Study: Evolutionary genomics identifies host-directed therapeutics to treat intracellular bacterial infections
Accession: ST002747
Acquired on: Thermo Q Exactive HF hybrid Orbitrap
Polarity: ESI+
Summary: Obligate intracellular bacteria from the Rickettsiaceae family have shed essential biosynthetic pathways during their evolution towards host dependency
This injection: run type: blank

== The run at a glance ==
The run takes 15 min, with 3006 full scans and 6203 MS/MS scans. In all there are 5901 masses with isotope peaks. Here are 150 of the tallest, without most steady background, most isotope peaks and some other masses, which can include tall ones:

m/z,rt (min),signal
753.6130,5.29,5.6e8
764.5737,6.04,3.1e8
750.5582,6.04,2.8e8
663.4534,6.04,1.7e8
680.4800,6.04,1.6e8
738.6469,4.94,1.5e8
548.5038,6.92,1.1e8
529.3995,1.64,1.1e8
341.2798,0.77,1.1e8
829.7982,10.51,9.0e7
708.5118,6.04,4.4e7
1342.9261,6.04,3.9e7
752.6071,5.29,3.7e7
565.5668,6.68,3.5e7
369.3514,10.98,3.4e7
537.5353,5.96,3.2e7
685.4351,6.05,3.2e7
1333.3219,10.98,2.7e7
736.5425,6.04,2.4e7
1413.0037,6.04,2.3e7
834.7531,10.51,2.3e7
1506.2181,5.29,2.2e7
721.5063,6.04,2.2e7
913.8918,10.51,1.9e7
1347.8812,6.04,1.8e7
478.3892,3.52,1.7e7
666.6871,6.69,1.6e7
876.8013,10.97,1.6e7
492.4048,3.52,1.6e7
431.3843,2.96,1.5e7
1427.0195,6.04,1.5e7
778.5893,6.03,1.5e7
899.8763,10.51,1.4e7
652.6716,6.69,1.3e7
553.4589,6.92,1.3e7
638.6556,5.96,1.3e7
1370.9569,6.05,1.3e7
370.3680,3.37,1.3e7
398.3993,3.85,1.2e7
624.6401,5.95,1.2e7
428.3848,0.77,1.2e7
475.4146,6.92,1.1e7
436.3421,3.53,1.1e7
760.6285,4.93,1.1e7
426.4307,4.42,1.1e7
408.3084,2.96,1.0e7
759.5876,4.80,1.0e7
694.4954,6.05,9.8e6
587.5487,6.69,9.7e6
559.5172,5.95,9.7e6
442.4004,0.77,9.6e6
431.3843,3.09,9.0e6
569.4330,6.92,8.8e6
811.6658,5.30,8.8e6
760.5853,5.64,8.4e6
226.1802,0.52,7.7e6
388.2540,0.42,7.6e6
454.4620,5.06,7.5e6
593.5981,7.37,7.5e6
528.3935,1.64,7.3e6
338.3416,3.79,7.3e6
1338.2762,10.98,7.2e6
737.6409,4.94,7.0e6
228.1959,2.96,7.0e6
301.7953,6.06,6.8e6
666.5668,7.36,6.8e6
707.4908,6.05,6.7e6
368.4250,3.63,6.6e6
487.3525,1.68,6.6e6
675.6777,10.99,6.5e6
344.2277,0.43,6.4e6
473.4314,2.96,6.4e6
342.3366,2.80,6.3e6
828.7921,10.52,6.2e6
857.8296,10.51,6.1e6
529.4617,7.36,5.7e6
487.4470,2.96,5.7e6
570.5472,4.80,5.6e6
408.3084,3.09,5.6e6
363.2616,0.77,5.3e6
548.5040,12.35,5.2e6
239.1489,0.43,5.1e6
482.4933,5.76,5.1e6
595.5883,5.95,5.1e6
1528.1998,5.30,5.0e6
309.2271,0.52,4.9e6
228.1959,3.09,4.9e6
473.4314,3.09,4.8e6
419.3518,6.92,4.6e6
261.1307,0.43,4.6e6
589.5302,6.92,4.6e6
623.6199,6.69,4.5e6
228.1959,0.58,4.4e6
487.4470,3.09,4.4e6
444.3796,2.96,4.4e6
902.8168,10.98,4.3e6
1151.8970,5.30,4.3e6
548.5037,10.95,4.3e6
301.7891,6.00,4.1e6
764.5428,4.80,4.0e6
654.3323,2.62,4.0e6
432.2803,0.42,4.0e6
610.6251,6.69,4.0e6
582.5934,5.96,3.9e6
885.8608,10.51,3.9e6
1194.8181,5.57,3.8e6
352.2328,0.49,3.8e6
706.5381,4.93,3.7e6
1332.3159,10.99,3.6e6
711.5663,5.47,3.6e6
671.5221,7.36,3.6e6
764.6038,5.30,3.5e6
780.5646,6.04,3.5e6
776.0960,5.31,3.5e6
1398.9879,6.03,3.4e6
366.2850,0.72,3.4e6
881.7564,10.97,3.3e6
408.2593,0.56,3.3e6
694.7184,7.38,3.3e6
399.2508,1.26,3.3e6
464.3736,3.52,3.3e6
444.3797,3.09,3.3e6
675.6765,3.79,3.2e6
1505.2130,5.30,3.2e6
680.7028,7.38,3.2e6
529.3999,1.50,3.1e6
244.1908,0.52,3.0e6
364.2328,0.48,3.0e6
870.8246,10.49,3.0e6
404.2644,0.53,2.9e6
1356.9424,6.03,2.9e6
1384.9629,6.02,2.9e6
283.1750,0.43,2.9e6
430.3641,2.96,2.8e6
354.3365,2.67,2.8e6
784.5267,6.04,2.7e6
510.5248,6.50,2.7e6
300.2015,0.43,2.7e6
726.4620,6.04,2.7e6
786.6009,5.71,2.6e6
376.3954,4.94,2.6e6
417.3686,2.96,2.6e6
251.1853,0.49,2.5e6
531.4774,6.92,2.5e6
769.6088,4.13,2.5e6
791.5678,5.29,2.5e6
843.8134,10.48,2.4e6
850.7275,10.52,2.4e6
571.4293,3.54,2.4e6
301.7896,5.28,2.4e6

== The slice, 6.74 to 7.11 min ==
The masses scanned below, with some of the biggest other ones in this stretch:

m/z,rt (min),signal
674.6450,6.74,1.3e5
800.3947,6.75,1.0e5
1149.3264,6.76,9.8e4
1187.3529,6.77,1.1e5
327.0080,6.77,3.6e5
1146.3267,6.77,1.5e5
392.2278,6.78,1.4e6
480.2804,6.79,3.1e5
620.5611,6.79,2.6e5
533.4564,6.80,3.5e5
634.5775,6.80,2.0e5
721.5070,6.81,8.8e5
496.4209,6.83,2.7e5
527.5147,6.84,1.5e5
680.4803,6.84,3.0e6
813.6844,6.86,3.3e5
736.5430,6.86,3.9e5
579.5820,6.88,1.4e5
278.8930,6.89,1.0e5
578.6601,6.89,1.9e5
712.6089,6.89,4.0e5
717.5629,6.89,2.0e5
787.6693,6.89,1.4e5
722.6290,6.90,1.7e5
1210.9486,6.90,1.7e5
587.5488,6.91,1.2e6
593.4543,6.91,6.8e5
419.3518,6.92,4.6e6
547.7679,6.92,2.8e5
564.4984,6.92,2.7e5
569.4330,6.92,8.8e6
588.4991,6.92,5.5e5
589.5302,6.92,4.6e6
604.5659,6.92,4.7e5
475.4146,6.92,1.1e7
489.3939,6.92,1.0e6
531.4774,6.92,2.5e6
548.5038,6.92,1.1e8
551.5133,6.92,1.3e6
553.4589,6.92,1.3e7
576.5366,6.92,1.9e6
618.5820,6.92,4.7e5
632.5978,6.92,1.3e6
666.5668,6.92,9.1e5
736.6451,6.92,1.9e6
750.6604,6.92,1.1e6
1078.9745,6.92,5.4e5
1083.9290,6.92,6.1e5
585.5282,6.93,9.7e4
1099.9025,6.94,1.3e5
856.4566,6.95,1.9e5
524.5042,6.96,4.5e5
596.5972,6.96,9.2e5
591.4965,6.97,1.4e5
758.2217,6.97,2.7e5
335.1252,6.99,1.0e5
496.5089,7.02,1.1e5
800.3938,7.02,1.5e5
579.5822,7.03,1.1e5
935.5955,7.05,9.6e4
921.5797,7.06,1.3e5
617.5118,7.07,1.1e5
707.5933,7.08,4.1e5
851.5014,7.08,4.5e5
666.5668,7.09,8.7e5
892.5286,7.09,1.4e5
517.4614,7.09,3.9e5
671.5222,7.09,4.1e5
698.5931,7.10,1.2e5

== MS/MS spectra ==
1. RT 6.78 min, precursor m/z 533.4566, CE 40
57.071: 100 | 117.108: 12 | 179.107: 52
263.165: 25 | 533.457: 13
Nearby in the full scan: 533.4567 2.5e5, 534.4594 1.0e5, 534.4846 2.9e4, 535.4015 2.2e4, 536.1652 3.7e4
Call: Best ion formula, uncertain: C34H61O4+.
Fragment ions:
533.457: C34H61O4+ precursor
263.165: C16H23O3+
179.107: C11H15O2+
57.071: C4H9+

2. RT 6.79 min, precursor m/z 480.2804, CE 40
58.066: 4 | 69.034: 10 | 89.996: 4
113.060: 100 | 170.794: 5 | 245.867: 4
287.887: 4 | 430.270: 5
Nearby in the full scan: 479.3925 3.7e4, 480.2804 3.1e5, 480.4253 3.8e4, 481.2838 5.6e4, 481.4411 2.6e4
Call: Best ion formula, uncertain: C22H42NO10+.
Structure candidates for C22H38O10 [M+NH4]+, most likely first:
C=C(C)C(=O)OCCOCCOCCOCCOCCOCCOCCOC(=O)C(=C)C 0.14
CCC1CC(O)C(OC2CC(O)C(OC3CC(O)C(OC(C)=O)C(C)O3)C(C)O2)C(C)O1 0.07
C=C(C)C(=O)OCCOC(C)OCCOCCOCCOC(C)OCCOC(=O)C(=C)C 0.04
not listed 0.75
Fragment ions:
113.060: C6H9O2+
69.034: C4H5O+

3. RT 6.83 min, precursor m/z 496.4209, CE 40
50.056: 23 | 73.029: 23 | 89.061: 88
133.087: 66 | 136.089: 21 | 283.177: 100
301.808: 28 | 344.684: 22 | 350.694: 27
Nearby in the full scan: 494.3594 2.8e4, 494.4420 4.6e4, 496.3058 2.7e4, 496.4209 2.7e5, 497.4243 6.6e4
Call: Likely formula C26H54O7 ([M+NH4]+, ion C26H58NO7+).
Structure candidates for C26H54O7 [M+NH4]+, most likely first:
3,6,9,12,15,18-Hexaoxadotriacontan-1-ol, CCCCCCCCCCCCCCOCCOCCOCCOCCOCCOCCO 0.27
CCCCCCCCCCCCC(C)OCCOCCOCCOCCOCCOCCO (in silico) 0.04
not listed 0.69
Fragment ions:
283.177: C12H27O7+
136.089: C9H12O+•
73.029: C3H5O2+

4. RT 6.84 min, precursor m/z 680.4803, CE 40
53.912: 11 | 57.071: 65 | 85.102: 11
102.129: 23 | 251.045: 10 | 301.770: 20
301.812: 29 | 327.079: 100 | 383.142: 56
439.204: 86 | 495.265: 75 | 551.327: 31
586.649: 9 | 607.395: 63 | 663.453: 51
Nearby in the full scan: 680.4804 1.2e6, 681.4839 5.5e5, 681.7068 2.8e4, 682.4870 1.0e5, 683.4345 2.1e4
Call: Best ion formula, uncertain: C42H67NO4P+.

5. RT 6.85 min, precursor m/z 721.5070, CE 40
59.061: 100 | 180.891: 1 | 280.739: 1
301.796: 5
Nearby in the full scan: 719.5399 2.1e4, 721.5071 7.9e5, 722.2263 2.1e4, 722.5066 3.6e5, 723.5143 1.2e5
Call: Best ion formula, uncertain: C44H70N2O4P+. This ion alone may not settle the call.
Fragment ions:
59.061: C2H7N2+

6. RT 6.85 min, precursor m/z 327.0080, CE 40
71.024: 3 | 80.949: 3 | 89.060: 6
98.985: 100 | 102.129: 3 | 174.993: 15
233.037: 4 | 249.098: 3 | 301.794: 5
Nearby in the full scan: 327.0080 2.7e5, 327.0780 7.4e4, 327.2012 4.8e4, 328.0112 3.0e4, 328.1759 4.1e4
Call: Best ion formula, uncertain: C9H19Cl3O4P+.

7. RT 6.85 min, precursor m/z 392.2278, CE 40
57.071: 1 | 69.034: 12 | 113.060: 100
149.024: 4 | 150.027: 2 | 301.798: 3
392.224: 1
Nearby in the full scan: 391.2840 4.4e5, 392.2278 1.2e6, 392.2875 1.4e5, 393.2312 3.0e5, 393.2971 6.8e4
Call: Tentatively C=C(C)C(=O)OCCOCCOCCOCCOCCOC(=O)C(=C)C (C18H30O8, [M+NH4]+).
Structure candidates for C18H30O8 [M+NH4]+, most likely first:
C=C(C)C(=O)OCCOCCOCCOCCOCCOC(=O)C(=C)C 0.68
not listed 0.32
Fragment ions:
113.060: C6H9O2+
69.034: C4H5O+

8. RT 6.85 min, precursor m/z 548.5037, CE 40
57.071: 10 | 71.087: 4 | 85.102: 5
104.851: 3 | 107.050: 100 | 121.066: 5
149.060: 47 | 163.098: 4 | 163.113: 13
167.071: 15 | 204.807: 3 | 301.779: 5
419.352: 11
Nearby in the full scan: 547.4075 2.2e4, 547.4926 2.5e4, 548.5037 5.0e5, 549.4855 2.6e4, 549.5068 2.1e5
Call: Likely Irganox 1076, CCCCCCCCCCCCCCCCCCOC(=O)CCc1cc(C(C)(C)C)c(O)c(C(C)(C)C)c1 or a close isomer (C35H62O3, [M+NH4]+). Likely class: Fatty Acyls.
Fragment ions:
167.071: C9H11O3+
163.113: C11H15O+
149.060: C9H9O2+
121.066: C8H9O+
107.050: C7H7O+
85.102: C6H13+
57.071: C4H9+

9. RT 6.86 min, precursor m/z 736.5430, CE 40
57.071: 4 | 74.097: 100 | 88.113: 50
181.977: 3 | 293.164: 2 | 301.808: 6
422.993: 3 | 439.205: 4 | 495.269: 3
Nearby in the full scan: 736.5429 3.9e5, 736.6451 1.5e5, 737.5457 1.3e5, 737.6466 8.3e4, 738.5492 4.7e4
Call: Small ions: 88.113 C5H14N+, 74.097 C4H12N+. Formula candidates: C46H75NO4P+, score 0.16.

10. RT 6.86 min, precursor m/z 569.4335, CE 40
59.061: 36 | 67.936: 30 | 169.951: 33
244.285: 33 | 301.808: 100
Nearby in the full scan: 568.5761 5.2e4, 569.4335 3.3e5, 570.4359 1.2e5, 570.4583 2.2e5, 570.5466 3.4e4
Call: Elutes with scan 8, and the two masses fit one molecule, C35H62O3, as [M+NH4]+ there and [M+K]+ here. So this ion is probably C35H62KO3+.

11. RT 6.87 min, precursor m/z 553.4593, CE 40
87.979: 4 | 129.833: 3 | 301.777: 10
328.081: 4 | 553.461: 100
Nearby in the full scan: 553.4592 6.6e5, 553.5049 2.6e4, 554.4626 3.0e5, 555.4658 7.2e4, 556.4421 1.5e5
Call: Comes out with scan 8, and the two masses fit one molecule, C35H62O3, as [M+NH4]+ there and [M+Na]+ here. That would make the ion C35H62NaO3+.

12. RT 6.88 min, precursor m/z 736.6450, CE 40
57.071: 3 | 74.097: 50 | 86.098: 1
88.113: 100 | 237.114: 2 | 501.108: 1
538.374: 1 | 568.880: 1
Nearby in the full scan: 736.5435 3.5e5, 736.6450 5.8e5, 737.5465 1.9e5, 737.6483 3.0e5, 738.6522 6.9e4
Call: Best ion formula, uncertain: C45H86NO6+.

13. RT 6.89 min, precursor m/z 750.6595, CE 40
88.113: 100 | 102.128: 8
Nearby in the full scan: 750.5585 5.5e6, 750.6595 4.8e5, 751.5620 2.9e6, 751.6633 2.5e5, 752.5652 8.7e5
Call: Best ion formula, uncertain: C46H88NO6+. Likely class: Glycerolipids. The spectrum may be mixed.

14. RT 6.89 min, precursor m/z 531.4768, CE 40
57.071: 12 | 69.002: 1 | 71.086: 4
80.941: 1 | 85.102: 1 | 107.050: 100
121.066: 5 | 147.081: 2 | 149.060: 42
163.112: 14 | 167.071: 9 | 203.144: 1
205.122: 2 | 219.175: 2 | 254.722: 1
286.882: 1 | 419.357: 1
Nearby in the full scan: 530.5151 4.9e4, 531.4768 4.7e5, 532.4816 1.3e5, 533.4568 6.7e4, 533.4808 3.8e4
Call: Appears at about the same time as scan 8, and the two masses fit one molecule, C35H62O3, as [M+NH4]+ there and [M+H]+ here. Likely Irganox 1076, CCCCCCCCCCCCCCCCCCOC(=O)CCc1cc(C(C)(C)C)c(O)c(C(C)(C)C)c1 or a close isomer (C35H62O3, [M+H]+). Likely class: Fatty Acyls.
Fragment ions:
167.071: C9H11O3+
163.112: C11H15O+
149.060: C9H9O2+
121.066: C8H9O+
107.050: C7H7O+
71.086: C5H11+
57.071: C4H9+

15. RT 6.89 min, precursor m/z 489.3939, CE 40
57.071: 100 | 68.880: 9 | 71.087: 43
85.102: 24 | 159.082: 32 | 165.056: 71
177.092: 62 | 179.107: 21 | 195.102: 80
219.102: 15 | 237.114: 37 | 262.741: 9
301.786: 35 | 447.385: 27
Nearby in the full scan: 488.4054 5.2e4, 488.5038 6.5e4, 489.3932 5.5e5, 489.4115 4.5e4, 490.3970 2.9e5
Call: Ion formula C31H53O4+; adduct and structure open.
Fragment ions:
447.385: C29H51O3+ (loss of C2H2O)
237.114: C13H17O4+
219.102: C13H15O3+
195.102: C11H15O3+
179.107: C11H15O2+
177.092: C11H13O2+
165.056: C9H9O3+
159.082: C11H11O+
85.102: C6H13+
71.087: C5H11+
57.071: C4H9+

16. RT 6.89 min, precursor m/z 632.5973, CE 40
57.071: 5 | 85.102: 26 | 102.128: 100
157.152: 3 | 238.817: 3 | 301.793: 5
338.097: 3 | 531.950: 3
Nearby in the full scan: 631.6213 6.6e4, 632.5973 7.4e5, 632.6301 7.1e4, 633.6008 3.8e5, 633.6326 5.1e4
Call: Best ion formula, uncertain: C41H78NO3+.
Fragment ions:
102.128: C6H16N+
85.102: C6H13+
57.071: C4H9+

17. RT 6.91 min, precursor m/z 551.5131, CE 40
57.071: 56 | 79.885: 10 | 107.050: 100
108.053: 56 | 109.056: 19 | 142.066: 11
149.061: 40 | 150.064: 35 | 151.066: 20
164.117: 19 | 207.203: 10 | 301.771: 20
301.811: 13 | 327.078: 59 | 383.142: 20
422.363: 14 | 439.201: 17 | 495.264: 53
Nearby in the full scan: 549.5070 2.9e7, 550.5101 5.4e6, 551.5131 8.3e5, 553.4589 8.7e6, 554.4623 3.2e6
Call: Small ions: 142.066 C10H8N+, 107.050 C7H7O+.

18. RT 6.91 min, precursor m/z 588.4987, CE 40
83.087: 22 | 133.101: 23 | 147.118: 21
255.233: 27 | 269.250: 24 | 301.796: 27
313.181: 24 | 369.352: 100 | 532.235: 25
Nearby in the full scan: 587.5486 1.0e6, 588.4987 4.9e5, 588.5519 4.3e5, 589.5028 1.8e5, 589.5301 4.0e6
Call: Best ion formula, uncertain: C37H66NO4+. This scan alone may not settle the call.

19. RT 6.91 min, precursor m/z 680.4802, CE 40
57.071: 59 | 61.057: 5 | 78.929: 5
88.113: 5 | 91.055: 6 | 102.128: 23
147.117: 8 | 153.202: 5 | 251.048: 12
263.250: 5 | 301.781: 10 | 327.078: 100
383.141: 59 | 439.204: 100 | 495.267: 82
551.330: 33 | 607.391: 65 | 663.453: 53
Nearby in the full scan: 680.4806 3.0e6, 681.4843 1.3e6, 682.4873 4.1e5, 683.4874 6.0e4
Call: Best ion formula, uncertain: C42H67NO4P+.

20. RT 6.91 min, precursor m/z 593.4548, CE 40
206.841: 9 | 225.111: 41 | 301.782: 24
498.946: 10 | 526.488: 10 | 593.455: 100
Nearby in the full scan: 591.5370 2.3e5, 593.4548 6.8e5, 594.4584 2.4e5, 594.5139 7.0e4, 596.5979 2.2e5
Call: Best ion formula, uncertain: C37H62NaO4+. This ion alone may not settle the call.

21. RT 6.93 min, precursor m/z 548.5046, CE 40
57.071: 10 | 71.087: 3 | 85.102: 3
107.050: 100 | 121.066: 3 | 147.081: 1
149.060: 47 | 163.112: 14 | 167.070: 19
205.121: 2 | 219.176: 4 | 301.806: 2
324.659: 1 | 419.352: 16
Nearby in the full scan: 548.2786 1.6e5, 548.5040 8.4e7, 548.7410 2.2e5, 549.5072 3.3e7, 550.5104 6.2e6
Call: Likely Irganox 1076, CCCCCCCCCCCCCCCCCCOC(=O)CCc1cc(C(C)(C)C)c(O)c(C(C)(C)C)c1 or a close isomer (C35H62O3, [M+NH4]+). Likely class: Fatty Acyls.
Fragment ions:
219.176: C15H23O+
167.070: C9H11O3+
163.112: C11H15O+
149.060: C9H9O2+
107.050: C7H7O+
57.071: C4H9+

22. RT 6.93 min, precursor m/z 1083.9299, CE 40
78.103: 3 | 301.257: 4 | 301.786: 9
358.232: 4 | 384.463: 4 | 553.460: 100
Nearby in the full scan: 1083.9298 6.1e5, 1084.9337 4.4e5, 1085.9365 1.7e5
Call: Elutes with scan 8, and together they fit one molecule, C35H62O3, as [M+NH4]+ there and [2M+Na]+ here. The ion is then C70H124NaO6+.

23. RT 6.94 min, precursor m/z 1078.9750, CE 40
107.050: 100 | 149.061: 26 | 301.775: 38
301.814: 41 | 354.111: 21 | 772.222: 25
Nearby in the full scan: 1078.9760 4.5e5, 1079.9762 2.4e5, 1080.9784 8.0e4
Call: Appears at about the same time as scan 8, and together they fit one molecule, C35H62O3, as [M+NH4]+ there and [2M+NH4]+ here. Likely Irganox 1076, CCCCCCCCCCCCCCCCCCOC(=O)CCc1cc(C(C)(C)C)c(O)c(C(C)(C)C)c1 or a close isomer (C35H62O3, [2M+NH4]+). Likely class: Fatty Acyls. This ion alone may not settle the call.
Fragment ions:
149.061: C9H9O2+
107.050: C7H7O+

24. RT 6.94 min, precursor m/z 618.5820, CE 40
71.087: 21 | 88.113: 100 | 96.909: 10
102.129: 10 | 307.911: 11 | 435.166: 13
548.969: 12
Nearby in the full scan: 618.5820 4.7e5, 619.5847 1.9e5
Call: Best ion formula, uncertain: C40H76NO3+.
Fragment ions:
102.129: C6H16N+
88.113: C5H14N+
71.087: C5H11+

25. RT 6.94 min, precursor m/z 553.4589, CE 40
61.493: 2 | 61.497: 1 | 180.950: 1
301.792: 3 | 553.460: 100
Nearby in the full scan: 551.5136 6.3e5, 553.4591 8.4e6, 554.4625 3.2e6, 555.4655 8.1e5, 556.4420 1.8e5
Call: Elutes with scan 8, and the two masses fit one molecule, C35H62O3, as [M+NH4]+ there and [M+Na]+ here. The ion is then C35H62NaO3+.

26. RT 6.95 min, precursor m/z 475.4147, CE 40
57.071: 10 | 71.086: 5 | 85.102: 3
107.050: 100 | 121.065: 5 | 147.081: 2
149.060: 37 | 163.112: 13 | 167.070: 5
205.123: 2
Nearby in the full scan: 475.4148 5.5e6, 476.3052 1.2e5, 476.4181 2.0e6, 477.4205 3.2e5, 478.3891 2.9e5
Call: Tentatively octadecyl 3-(3-tert-butyl-4-hydroxyphenyl)propanoate, CCCCCCCCCCCCCCCCCCOC(=O)CCc1ccc(O)c(C(C)(C)C)c1 or a related isomer (C31H54O3, [M+H]+). Likely class: Fatty Acyls.
Structure candidates for C31H54O3 [M+H]+, most likely first:
octadecyl 3-(3-tert-butyl-4-hydroxyphenyl)propanoate, CCCCCCCCCCCCCCCCCCOC(=O)CCc1ccc(O)c(C(C)(C)C)c1 0.48
tetradecyl 3-(3,5-ditert-butyl-4-hydroxyphenyl)propanoate, CCCCCCCCCCCCCCOC(=O)CCc1cc(C(C)(C)C)c(O)c(C(C)(C)C)c1 0.04
not listed 0.48
Fragment ions:
167.070: C9H11O3+
163.112: C11H15O+
149.060: C9H9O2+
121.065: C8H9O+
107.050: C7H7O+
71.086: C5H11+
57.071: C4H9+

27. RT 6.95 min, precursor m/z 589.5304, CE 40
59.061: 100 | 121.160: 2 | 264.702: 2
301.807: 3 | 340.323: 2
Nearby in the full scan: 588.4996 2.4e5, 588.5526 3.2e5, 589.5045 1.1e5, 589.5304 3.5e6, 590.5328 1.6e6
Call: Ion formula C37H69N2O3+; adduct and structure open. This ion alone may not settle the call.
Fragment ions:
59.061: C2H7N2+

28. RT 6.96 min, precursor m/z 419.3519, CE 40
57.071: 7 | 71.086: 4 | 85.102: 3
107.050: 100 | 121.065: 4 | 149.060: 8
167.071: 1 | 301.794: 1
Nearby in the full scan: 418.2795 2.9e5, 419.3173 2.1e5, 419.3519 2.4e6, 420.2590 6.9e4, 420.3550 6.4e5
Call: Likely formula C27H46O3 ([M+H]+, ion C27H47O3+). Likely class: Fatty Acyls.
Structure candidates for C27H46O3 [M+H]+, most likely first:
octadecyl 3-(4-hydroxyphenyl)propanoate, CCCCCCCCCCCCCCCCCCOC(=O)CCc1ccc(O)cc1 0.29
not listed 0.71
Fragment ions:
149.060: C9H9O2+
121.065: C8H9O+
107.050: C7H7O+
71.086: C5H11+
57.071: C4H9+

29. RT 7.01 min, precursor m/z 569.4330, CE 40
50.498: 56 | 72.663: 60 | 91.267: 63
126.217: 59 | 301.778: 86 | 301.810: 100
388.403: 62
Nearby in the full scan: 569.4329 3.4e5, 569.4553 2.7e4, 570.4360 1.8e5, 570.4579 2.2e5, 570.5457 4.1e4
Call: Appears at about the same time as scan 8, and together they fit one molecule, C35H62O3, as [M+NH4]+ there and [M+K]+ here. So this ion is probably C35H62KO3+.

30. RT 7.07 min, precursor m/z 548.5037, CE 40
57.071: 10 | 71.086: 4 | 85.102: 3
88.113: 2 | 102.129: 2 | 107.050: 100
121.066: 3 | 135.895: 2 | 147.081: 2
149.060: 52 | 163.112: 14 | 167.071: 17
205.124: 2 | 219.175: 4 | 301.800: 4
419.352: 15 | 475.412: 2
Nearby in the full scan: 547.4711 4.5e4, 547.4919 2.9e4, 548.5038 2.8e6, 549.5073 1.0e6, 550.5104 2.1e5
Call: Likely Irganox 1076, CCCCCCCCCCCCCCCCCCOC(=O)CCc1cc(C(C)(C)C)c(O)c(C(C)(C)C)c1 or a close isomer (C35H62O3, [M+NH4]+). Likely class: Fatty Acyls.
Fragment ions:
167.071: C9H11O3+
163.112: C11H15O+
149.060: C9H9O2+
107.050: C7H7O+
71.086: C5H11+
57.071: C4H9+

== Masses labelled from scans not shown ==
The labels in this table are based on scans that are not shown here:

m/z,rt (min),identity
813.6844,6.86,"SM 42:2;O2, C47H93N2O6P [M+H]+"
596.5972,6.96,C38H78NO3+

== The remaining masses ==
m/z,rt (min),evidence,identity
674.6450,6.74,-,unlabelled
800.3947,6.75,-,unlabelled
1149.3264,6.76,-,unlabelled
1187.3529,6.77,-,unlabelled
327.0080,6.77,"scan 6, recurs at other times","tentatively C9H19Cl3O4P+ (perhaps background, or a peak's tail)"
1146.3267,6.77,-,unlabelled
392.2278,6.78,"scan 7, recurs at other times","tentatively C=C(C)C(=O)OCCOCCOCCOCCOCCOC(=O)C(=C)C, C18H30O8 [M+NH4]+, usually a lab contaminant (perhaps background, or a peak's tail)"
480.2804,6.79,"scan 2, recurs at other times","tentatively C22H42NO10+ (perhaps background, or a peak's tail)"
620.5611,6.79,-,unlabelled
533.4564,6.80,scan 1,tentatively C34H61O4+
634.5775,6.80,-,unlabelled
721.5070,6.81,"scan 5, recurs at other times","tentatively C44H70N2O4P+ (perhaps background, or a peak's tail)"
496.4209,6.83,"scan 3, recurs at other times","probably C26H54O7 [M+NH4]+ (perhaps background, or a peak's tail)"
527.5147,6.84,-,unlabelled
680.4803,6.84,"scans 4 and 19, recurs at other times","tentatively C42H67NO4P+ (perhaps background, or a peak's tail)"
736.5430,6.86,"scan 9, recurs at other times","unlabelled (perhaps background, or a peak's tail)"
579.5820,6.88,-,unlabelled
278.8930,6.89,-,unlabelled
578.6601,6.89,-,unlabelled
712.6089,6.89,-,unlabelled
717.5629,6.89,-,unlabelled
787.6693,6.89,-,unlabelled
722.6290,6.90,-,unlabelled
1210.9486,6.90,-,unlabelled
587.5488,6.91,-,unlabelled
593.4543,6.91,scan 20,tentatively C37H62NaO4+
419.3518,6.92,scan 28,probably C27H46O3 [M+H]+
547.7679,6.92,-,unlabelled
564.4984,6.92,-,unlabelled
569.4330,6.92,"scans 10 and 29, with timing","probably [M+K]+ of the molecule that gives 548.5038 (likely Irganox 1076 or an isomer), usually a lab contaminant"
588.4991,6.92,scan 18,tentatively C37H66NO4+
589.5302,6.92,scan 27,probably C37H69N2O3+
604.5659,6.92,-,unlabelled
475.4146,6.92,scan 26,"tentatively octadecyl 3-(3-tert-butyl-4-hydroxyphenyl)propanoate or an isomer, C31H54O3 [M+H]+, usually a lab contaminant"
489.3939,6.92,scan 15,C31H53O4+
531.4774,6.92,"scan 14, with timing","probably [M+H]+ of the molecule that gives 548.5038 (likely Irganox 1076 or an isomer), usually a lab contaminant"
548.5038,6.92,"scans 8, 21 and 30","likely Irganox 1076 or an isomer, C35H62O3 [M+NH4]+, usually a lab contaminant"
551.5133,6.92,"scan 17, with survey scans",probably an isotope peak of 548.5038
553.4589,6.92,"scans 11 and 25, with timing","probably [M+Na]+ of the molecule that gives 548.5038 (likely Irganox 1076 or an isomer), usually a lab contaminant"
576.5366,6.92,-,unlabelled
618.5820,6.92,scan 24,tentatively C40H76NO3+
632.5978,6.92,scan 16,tentatively C41H78NO3+
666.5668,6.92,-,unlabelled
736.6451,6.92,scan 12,tentatively C45H86NO6+
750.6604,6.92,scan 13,tentatively C46H88NO6+ (the spectrum may be mixed)
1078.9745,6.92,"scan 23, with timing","probably [2M+NH4]+ of the molecule that gives 548.5038 (likely Irganox 1076 or an isomer), usually a lab contaminant"
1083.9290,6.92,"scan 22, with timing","probably [2M+Na]+ of the molecule that gives 548.5038 (likely Irganox 1076 or an isomer), usually a lab contaminant"
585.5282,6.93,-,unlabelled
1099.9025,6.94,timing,"probably [2M+K]+ of the molecule that gives 548.5038 (likely Irganox 1076 or an isomer), usually a lab contaminant"
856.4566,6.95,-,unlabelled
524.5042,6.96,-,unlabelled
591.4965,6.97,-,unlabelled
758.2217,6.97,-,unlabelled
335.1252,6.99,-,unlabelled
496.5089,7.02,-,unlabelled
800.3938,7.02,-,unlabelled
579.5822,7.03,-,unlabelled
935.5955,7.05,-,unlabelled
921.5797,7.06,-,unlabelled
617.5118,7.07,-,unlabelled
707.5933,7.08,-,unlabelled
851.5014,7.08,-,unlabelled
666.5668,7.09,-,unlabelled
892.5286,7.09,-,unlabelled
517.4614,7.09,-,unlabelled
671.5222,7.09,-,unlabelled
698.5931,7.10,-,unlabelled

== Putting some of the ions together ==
- At 6.92 min, 7 masses probably come from one molecule, likely Irganox 1076 or an isomer (C35H62O3), usually a lab contaminant: 548.5038 [M+NH4]+, 531.4774 [M+H]+, 553.4589 [M+Na]+, 569.4330 [M+K]+, 1083.9290 [2M+Na]+, 1078.9745 [2M+NH4]+ and 1099.9025 [2M+K]+.